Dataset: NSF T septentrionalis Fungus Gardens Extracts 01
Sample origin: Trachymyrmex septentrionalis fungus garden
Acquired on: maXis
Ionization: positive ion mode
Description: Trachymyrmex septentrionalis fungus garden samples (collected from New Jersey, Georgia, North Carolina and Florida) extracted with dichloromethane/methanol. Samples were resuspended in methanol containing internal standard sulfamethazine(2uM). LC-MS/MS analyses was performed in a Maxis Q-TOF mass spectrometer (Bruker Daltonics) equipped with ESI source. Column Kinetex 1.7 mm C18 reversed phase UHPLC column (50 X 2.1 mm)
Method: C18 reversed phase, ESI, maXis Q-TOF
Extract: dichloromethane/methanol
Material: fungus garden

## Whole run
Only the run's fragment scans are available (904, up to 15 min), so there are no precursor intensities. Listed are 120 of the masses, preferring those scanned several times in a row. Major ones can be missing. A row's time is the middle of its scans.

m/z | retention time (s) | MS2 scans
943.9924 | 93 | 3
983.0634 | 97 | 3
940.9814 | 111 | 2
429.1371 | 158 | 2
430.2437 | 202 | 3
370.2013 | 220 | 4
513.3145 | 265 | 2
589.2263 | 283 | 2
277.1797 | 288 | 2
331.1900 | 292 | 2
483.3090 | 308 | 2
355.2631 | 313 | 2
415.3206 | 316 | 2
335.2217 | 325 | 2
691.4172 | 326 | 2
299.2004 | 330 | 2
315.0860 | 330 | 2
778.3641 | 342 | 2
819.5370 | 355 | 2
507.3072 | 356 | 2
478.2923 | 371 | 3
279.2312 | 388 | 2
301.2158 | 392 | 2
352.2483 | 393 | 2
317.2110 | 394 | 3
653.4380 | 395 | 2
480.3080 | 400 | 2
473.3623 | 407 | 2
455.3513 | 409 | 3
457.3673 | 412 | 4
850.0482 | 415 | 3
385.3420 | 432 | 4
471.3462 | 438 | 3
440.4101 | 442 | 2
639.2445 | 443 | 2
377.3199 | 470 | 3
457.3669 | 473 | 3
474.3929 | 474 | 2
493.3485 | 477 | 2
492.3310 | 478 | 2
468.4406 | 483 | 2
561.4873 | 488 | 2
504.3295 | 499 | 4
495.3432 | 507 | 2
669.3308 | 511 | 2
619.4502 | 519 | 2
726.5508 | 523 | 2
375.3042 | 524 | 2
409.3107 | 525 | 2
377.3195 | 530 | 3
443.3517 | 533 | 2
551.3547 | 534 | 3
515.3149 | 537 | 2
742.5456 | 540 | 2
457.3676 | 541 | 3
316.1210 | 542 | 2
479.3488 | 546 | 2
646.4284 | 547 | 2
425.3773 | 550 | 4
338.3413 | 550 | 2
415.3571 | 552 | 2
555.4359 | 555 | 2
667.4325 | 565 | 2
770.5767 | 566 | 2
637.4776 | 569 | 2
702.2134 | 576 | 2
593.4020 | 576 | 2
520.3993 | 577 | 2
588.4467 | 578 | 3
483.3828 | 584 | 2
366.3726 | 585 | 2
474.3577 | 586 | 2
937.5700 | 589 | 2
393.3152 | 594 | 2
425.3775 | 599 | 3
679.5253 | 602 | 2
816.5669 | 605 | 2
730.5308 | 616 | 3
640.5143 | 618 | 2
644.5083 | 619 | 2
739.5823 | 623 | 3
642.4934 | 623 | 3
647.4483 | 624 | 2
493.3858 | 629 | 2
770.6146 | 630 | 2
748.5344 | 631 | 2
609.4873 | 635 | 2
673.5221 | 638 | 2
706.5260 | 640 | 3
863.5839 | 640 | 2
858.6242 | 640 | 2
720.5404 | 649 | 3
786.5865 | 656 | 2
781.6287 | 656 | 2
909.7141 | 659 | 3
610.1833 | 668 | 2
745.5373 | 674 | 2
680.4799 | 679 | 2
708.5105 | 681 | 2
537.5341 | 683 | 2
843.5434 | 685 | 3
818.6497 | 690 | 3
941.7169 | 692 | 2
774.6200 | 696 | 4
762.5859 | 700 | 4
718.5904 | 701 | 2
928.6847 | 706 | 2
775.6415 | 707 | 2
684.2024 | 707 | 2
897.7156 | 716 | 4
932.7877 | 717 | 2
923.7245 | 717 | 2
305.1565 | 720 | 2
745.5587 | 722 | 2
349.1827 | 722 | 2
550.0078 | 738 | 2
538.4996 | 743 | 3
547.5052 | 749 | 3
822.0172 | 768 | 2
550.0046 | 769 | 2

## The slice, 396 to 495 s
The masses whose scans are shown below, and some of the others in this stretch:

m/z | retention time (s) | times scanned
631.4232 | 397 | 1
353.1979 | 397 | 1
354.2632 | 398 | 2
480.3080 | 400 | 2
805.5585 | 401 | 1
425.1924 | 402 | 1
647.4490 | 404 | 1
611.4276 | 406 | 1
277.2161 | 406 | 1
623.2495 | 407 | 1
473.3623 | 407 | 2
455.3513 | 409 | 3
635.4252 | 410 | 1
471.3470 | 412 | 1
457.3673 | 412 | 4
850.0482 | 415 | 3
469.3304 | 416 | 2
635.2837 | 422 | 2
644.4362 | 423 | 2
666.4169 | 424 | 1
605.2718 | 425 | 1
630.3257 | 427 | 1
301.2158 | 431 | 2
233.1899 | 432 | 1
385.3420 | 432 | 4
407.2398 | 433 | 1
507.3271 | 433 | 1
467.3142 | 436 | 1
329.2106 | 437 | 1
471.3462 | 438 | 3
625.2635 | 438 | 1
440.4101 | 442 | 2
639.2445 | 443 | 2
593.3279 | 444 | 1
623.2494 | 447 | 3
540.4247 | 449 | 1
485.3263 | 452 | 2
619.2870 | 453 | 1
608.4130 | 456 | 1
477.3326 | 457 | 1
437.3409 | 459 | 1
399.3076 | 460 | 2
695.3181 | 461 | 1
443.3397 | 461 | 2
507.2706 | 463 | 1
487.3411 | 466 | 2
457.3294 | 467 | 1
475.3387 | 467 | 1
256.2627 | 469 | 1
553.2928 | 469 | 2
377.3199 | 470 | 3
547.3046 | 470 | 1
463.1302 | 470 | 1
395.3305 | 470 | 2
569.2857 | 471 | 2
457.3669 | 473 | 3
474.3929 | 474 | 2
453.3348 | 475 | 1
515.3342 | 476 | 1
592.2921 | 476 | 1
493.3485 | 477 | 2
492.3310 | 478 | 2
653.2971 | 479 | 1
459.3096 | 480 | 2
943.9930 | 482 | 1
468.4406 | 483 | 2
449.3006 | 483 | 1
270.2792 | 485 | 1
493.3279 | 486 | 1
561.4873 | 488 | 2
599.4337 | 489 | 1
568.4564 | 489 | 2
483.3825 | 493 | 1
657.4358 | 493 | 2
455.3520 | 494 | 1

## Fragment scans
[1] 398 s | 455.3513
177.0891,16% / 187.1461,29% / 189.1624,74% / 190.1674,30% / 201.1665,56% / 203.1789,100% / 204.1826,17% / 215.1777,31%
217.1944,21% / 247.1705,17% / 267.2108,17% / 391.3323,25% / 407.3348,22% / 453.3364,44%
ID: Composition C30H47O3+; not identified further.

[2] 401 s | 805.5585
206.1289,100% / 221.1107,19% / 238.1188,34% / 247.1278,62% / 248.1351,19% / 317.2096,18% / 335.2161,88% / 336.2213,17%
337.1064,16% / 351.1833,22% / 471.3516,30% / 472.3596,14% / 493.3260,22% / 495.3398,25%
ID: Tentative composition C44H80NNaO8P+. What was isolated is the M+1 isotope of that ion.

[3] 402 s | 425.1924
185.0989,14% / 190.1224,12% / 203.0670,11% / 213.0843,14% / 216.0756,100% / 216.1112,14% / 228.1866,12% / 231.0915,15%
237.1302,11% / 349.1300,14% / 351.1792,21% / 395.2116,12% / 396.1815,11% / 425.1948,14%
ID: Ion C23H30NaO6+, likely [M+Na]+ of C23H30O6; structure open.
Fragment ions: m/z 203.0670 C10H12NaO3+; m/z 216.0756 C11H13NaO3+•; m/z 216.1112 C12H17NaO2+•; m/z 228.1866 C17H24+•; m/z 425.1948 C23H30NaO6+ (precursor)
Chance of each structure for C23H30O6 [M+Na]+: 37% C=CCc1cc(OC)c(OC(C)C(OCC)c2ccc(O)c(OC)c2)c(OC)c1; 24% C=CCc1cc(OC)c(OC(C)Cc2cc(OC)c(OC)c(OC)c2)c(OC)c1; 39% other

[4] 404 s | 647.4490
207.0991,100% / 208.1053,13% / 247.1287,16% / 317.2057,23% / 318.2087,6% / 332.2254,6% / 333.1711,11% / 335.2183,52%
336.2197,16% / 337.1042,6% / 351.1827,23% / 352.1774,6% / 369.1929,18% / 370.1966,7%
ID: Composition C36H64NaO8+; not identified further. This scan alone may not settle the call.
Fragment ions: m/z 207.0991 C10H16NaO3+; m/z 335.2183 C18H32NaO4+

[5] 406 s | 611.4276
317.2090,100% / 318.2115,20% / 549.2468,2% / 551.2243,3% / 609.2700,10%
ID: Tentative composition C36H60NaO6+.
Fragment ions: m/z 317.2090 C18H30NaO3+

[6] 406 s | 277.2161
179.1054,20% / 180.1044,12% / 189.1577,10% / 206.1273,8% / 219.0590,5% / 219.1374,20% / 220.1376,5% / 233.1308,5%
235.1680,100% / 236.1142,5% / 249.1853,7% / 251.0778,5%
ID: Ion C18H29O2+, likely [M+H]+ of C18H28O2; structure open.
Fragment ions: m/z 219.1374 C14H19O2+; m/z 235.1680 C15H23O2+; m/z 249.1853 C16H25O2+

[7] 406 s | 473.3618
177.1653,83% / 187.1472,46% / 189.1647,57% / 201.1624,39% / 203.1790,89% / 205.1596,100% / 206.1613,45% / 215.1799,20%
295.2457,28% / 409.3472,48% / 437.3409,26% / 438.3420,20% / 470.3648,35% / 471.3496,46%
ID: Composition C30H49O4+; not identified further.

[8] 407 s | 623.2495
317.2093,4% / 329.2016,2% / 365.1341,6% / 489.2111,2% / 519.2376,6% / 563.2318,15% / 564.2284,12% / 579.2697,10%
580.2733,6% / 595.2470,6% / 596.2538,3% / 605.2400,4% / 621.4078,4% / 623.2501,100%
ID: Composition C35H35N4O7+; not identified further. This scan alone may not settle the call.

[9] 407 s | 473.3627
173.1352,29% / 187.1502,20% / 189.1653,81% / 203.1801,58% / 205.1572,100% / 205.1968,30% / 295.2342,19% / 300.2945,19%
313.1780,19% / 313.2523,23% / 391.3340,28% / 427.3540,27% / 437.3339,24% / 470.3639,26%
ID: Composition C30H49O4+; not identified further. Much of the strong signal is not assigned to this ion.

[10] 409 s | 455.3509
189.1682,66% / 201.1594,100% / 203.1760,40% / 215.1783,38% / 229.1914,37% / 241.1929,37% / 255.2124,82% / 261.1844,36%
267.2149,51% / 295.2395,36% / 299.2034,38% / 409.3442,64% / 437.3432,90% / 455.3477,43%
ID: Ion C30H47O3+, likely [M+H]+ of C30H46O3; structure open.

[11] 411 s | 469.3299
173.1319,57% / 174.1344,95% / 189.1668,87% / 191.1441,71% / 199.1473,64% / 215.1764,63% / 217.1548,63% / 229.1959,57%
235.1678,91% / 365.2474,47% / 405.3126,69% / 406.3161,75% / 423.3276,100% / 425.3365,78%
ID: Composition C30H45O4+; not identified further.

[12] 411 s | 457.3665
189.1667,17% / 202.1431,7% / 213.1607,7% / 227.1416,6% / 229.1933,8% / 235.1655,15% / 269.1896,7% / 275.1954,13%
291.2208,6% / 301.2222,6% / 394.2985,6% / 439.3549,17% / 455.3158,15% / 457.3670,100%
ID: Composition C30H49O3+; not identified further.

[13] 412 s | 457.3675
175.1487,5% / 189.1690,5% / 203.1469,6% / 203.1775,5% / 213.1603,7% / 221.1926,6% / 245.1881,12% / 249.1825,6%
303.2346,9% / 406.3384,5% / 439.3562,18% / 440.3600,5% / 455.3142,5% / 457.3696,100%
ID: Composition C30H49O3+; not identified further.

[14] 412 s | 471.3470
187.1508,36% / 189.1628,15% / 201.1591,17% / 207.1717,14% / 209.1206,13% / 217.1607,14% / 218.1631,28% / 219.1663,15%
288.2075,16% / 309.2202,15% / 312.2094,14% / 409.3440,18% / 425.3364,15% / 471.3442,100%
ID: Composition C30H47O4+; not identified further. Much of the strong signal is not assigned to this ion.

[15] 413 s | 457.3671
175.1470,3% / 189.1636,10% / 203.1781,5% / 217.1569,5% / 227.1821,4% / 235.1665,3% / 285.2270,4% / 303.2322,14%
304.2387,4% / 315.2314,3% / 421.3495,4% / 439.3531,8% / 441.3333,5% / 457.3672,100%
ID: Composition C30H49O3+; not identified further.

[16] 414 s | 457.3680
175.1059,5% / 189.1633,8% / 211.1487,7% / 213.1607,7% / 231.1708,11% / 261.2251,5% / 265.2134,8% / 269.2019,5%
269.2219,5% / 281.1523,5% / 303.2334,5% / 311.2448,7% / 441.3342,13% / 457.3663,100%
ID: Tentative composition C30H49O3+.

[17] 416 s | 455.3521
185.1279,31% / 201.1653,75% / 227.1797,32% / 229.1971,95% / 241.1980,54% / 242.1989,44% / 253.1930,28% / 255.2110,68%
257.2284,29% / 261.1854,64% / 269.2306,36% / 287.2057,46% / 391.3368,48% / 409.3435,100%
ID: Composition C30H47O3+; not identified further.

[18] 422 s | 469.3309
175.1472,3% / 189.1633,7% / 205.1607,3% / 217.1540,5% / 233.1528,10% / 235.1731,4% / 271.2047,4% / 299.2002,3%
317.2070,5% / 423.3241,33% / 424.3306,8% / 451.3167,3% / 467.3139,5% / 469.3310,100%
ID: Composition C30H45O4+; not identified further. This scan alone may not settle the call.
Fragment ions: m/z 175.1472 C13H19+; m/z 189.1633 C14H21+; m/z 233.1528 C15H21O2+; m/z 271.2047 C19H27O+; m/z 299.2002 C20H27O2+; m/z 423.3241 C29H43O2+; m/z 469.3310 C30H45O4+ (precursor)
Chance of each structure: 21% 3-oxoglycyrrhetinic acid, CC1(C(=O)O)CCC2(C)CCC3(C)C(=CC(=O)C4C5(C)CCC(=O)C(C)(C)C5CCC43C)C2C1 as [M+H]+; 5% Quillaic acid, CC1(C)CCC2(C(=O)O)C(O)CC3(C)C(=CCC4C5(C)CCC(O)C(C)(C=O)C5CCC43C)C2C1 as [M+H-H2O]+; 74% other

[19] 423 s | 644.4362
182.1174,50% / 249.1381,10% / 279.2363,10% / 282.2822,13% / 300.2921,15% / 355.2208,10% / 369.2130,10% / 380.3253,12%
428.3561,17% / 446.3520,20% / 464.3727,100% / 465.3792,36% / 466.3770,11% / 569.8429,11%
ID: Tentative composition C34H62NO10+.
Fragment ions: m/z 182.1174 C10H16NO2+; m/z 369.2130 C16H33O9+; m/z 446.3520 C32H46O+•; m/z 464.3727 C28H50NO4+; m/z 465.3792 C25H53O7+

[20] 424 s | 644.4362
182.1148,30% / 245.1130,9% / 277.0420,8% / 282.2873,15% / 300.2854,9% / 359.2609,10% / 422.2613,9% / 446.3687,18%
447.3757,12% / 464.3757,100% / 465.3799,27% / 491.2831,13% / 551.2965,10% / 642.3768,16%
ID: Tentative composition C34H62NO10+. This scan alone may not settle the call.

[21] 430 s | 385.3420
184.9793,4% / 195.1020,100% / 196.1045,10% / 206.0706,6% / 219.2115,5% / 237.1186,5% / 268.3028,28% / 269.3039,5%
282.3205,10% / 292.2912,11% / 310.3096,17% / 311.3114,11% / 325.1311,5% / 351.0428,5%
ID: Tentative composition C22H45N2O3+.
Fragment ions: m/z 195.1020 C11H15O3+; m/z 310.3096 C20H40NO+

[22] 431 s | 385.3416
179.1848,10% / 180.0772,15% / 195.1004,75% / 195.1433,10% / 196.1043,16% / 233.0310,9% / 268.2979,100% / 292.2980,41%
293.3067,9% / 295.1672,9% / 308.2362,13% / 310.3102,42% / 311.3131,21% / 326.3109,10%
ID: Tentative composition C22H45N2O3+. This scan alone may not settle the call.

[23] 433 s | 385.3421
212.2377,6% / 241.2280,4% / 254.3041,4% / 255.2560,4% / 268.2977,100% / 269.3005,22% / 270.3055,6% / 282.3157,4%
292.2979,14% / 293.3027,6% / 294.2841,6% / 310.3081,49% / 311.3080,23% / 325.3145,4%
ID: Tentative composition C22H45N2O3+. This scan alone may not settle the call.

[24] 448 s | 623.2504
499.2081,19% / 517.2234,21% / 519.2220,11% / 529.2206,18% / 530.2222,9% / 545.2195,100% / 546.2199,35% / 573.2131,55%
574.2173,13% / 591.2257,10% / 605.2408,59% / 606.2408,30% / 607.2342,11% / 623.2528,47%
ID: Ion C35H35N4O7+, likely [M+H]+ of C35H34N4O7; structure open. Class: Tetrapyrroles and derivatives.
Fragment ions: m/z 499.2081 C29H29N3O5+•; m/z 519.2220 C28H31N4O6+; m/z 545.2195 C33H29N4O4+; m/z 573.2131 C34H29N4O5+; m/z 591.2257 C34H31N4O6+; m/z 605.2408 C35H33N4O6+; m/z 623.2528 C35H35N4O7+ (precursor)

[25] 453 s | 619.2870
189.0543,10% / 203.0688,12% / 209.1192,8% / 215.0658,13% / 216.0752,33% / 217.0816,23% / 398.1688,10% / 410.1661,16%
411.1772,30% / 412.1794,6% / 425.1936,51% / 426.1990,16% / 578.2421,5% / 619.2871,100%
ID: Ion C34H44NaO9+, likely [M+Na]+ of C34H44O9; structure open. Another ion of the same compound would help confirm this.
Fragment ions: m/z 189.0543 C11H9O3+; m/z 216.0752 C11H13NaO3+•; m/z 398.1688 C21H27NaO6+•; m/z 411.1772 C22H28NaO6+; m/z 619.2871 C34H44NaO9+ (precursor)

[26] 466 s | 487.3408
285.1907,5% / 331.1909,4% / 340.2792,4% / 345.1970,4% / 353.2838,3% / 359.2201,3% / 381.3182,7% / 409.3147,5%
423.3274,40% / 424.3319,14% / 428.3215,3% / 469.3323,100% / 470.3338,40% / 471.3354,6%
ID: Ion C30H47O5+, likely [M+H]+ of C30H46O5; structure open.
Fragment ions: m/z 331.1909 C20H27O4+; m/z 423.3274 C29H43O2+; m/z 469.3323 C30H45O4+

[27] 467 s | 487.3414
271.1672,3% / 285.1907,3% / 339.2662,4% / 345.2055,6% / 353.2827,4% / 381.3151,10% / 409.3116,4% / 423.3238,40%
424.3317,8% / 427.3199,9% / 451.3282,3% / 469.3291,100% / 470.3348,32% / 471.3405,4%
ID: Ion C30H47O5+, likely [M+H]+ of C30H46O5; structure open.
Fragment ions: m/z 345.2055 C21H29O4+; m/z 381.3151 C27H41O+; m/z 423.3238 C29H43O2+; m/z 427.3199 C28H43O3+; m/z 469.3291 C30H45O4+

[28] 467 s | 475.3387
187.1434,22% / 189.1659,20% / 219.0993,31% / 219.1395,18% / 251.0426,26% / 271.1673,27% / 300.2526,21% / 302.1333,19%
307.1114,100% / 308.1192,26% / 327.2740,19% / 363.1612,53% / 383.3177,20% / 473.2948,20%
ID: Tentative composition C29H47O5+. This scan alone may not settle the call. Much of the strong signal is not assigned to this ion.

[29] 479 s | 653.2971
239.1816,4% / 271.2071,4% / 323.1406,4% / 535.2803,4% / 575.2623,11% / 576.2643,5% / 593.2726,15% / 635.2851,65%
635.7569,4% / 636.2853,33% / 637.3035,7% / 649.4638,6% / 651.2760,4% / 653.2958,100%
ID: Tentative composition C37H41N4O7+.
Fragment ions: m/z 593.2726 C35H37N4O5+; m/z 635.2851 C37H39N4O6+; m/z 653.2958 C37H41N4O7+ (precursor)
Chance of each structure for C37H40N4O7 [M+H]+: 19% Haplophytine, COc1c(C23CCN(C)C4(CCC(=O)N4c4c(O)cccc42)C3=O)cc2c(c1OC)N(C)C1C=CC34CCCN5CCC21C53OC(=O)C4; 81% other

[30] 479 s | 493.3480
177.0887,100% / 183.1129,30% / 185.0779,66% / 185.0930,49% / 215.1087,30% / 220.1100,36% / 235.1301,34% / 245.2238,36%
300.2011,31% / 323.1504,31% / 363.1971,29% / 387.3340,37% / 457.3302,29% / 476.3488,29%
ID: Formula: undetermined. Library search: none.

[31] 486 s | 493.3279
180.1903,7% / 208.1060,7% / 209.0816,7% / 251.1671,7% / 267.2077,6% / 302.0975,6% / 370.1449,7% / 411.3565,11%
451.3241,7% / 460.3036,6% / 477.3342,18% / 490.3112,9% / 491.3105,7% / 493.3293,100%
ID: Tentative composition C30H46NaO4+.

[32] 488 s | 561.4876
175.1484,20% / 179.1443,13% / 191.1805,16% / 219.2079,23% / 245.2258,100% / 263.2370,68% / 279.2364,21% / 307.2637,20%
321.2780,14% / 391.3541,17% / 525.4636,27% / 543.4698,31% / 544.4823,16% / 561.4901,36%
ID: Composition C36H65O4+; not identified further. Class: Fatty Acyls.
Fragment ions: m/z 175.1484 C13H19+; m/z 245.2258 C18H29+; m/z 263.2370 C18H31O+; m/z 307.2637 C20H35O2+; m/z 321.2780 C21H37O2+; m/z 525.4636 C36H61O2+; m/z 544.4823 C36H64O3+•; m/z 561.4901 C36H65O4+ (precursor)

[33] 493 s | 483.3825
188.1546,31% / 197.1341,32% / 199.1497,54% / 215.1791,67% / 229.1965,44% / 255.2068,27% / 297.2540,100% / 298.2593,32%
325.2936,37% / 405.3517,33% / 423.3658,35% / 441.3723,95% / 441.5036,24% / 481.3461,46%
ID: Tentative composition C32H51O3+. Much of the strong signal is not assigned to this ion.

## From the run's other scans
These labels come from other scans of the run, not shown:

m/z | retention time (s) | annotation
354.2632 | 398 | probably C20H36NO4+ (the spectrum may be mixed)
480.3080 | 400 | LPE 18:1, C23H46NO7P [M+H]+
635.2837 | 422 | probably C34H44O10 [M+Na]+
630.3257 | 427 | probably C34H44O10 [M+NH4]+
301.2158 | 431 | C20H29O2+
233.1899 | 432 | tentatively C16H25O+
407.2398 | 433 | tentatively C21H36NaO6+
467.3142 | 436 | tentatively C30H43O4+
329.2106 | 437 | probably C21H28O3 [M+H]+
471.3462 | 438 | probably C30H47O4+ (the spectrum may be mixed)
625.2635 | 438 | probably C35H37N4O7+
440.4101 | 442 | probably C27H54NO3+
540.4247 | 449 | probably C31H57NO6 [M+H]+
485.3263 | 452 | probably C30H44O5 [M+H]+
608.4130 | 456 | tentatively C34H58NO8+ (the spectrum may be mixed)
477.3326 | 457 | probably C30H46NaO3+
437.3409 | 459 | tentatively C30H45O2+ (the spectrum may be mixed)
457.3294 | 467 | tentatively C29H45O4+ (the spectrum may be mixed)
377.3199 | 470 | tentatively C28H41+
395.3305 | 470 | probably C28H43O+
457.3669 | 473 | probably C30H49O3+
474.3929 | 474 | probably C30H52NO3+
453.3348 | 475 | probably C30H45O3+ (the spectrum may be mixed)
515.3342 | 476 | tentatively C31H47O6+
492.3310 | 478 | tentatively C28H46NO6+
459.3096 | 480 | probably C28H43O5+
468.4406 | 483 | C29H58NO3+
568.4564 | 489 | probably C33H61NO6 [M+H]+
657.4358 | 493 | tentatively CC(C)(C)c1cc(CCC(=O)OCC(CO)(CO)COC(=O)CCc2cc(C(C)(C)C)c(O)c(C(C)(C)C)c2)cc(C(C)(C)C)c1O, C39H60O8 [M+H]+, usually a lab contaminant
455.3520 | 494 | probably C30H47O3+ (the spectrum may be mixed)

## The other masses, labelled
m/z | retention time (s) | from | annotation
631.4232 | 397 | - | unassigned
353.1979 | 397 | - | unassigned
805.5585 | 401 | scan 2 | perhaps an isotope peak of C44H80NNaO8P+
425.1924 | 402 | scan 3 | probably C23H30O6 [M+Na]+
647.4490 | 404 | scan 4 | probably C36H64NaO8+
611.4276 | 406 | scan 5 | tentatively C36H60NaO6+
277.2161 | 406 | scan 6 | probably C18H28O2 [M+H]+
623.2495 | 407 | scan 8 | probably C35H35N4O7+
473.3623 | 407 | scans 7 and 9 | probably C30H49O4+
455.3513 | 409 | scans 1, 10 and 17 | probably C30H46O3 [M+H]+
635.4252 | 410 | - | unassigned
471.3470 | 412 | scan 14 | probably C30H47O4+ (the spectrum may be mixed)
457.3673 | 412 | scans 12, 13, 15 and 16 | probably C30H49O3+
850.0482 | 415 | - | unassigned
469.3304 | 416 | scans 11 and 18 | probably C30H45O4+
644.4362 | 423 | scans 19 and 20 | tentatively C34H62NO10+
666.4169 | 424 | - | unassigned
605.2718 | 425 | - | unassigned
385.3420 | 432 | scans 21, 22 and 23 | tentatively C22H45N2O3+
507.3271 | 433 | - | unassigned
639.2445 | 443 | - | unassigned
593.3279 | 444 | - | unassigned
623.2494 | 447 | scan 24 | probably C35H34N4O7 [M+H]+
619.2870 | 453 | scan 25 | probably C34H44O9 [M+Na]+
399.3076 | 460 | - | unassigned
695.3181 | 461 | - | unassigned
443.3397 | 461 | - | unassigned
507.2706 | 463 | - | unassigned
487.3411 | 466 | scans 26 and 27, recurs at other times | probably C30H46O5 [M+H]+ (perhaps background, or a peak's tail)
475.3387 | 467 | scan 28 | tentatively C29H47O5+ (the spectrum may be mixed)
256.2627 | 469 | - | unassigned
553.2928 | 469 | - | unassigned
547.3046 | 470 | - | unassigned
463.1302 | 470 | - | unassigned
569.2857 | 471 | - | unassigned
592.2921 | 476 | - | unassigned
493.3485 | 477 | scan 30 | unassigned
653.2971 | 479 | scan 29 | tentatively C37H41N4O7+
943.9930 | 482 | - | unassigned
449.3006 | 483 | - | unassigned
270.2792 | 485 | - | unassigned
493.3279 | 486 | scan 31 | tentatively C30H46NaO4+
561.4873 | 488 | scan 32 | C36H65O4+
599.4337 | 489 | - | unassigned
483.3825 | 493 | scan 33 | tentatively C32H51O3+ (the spectrum may be mixed)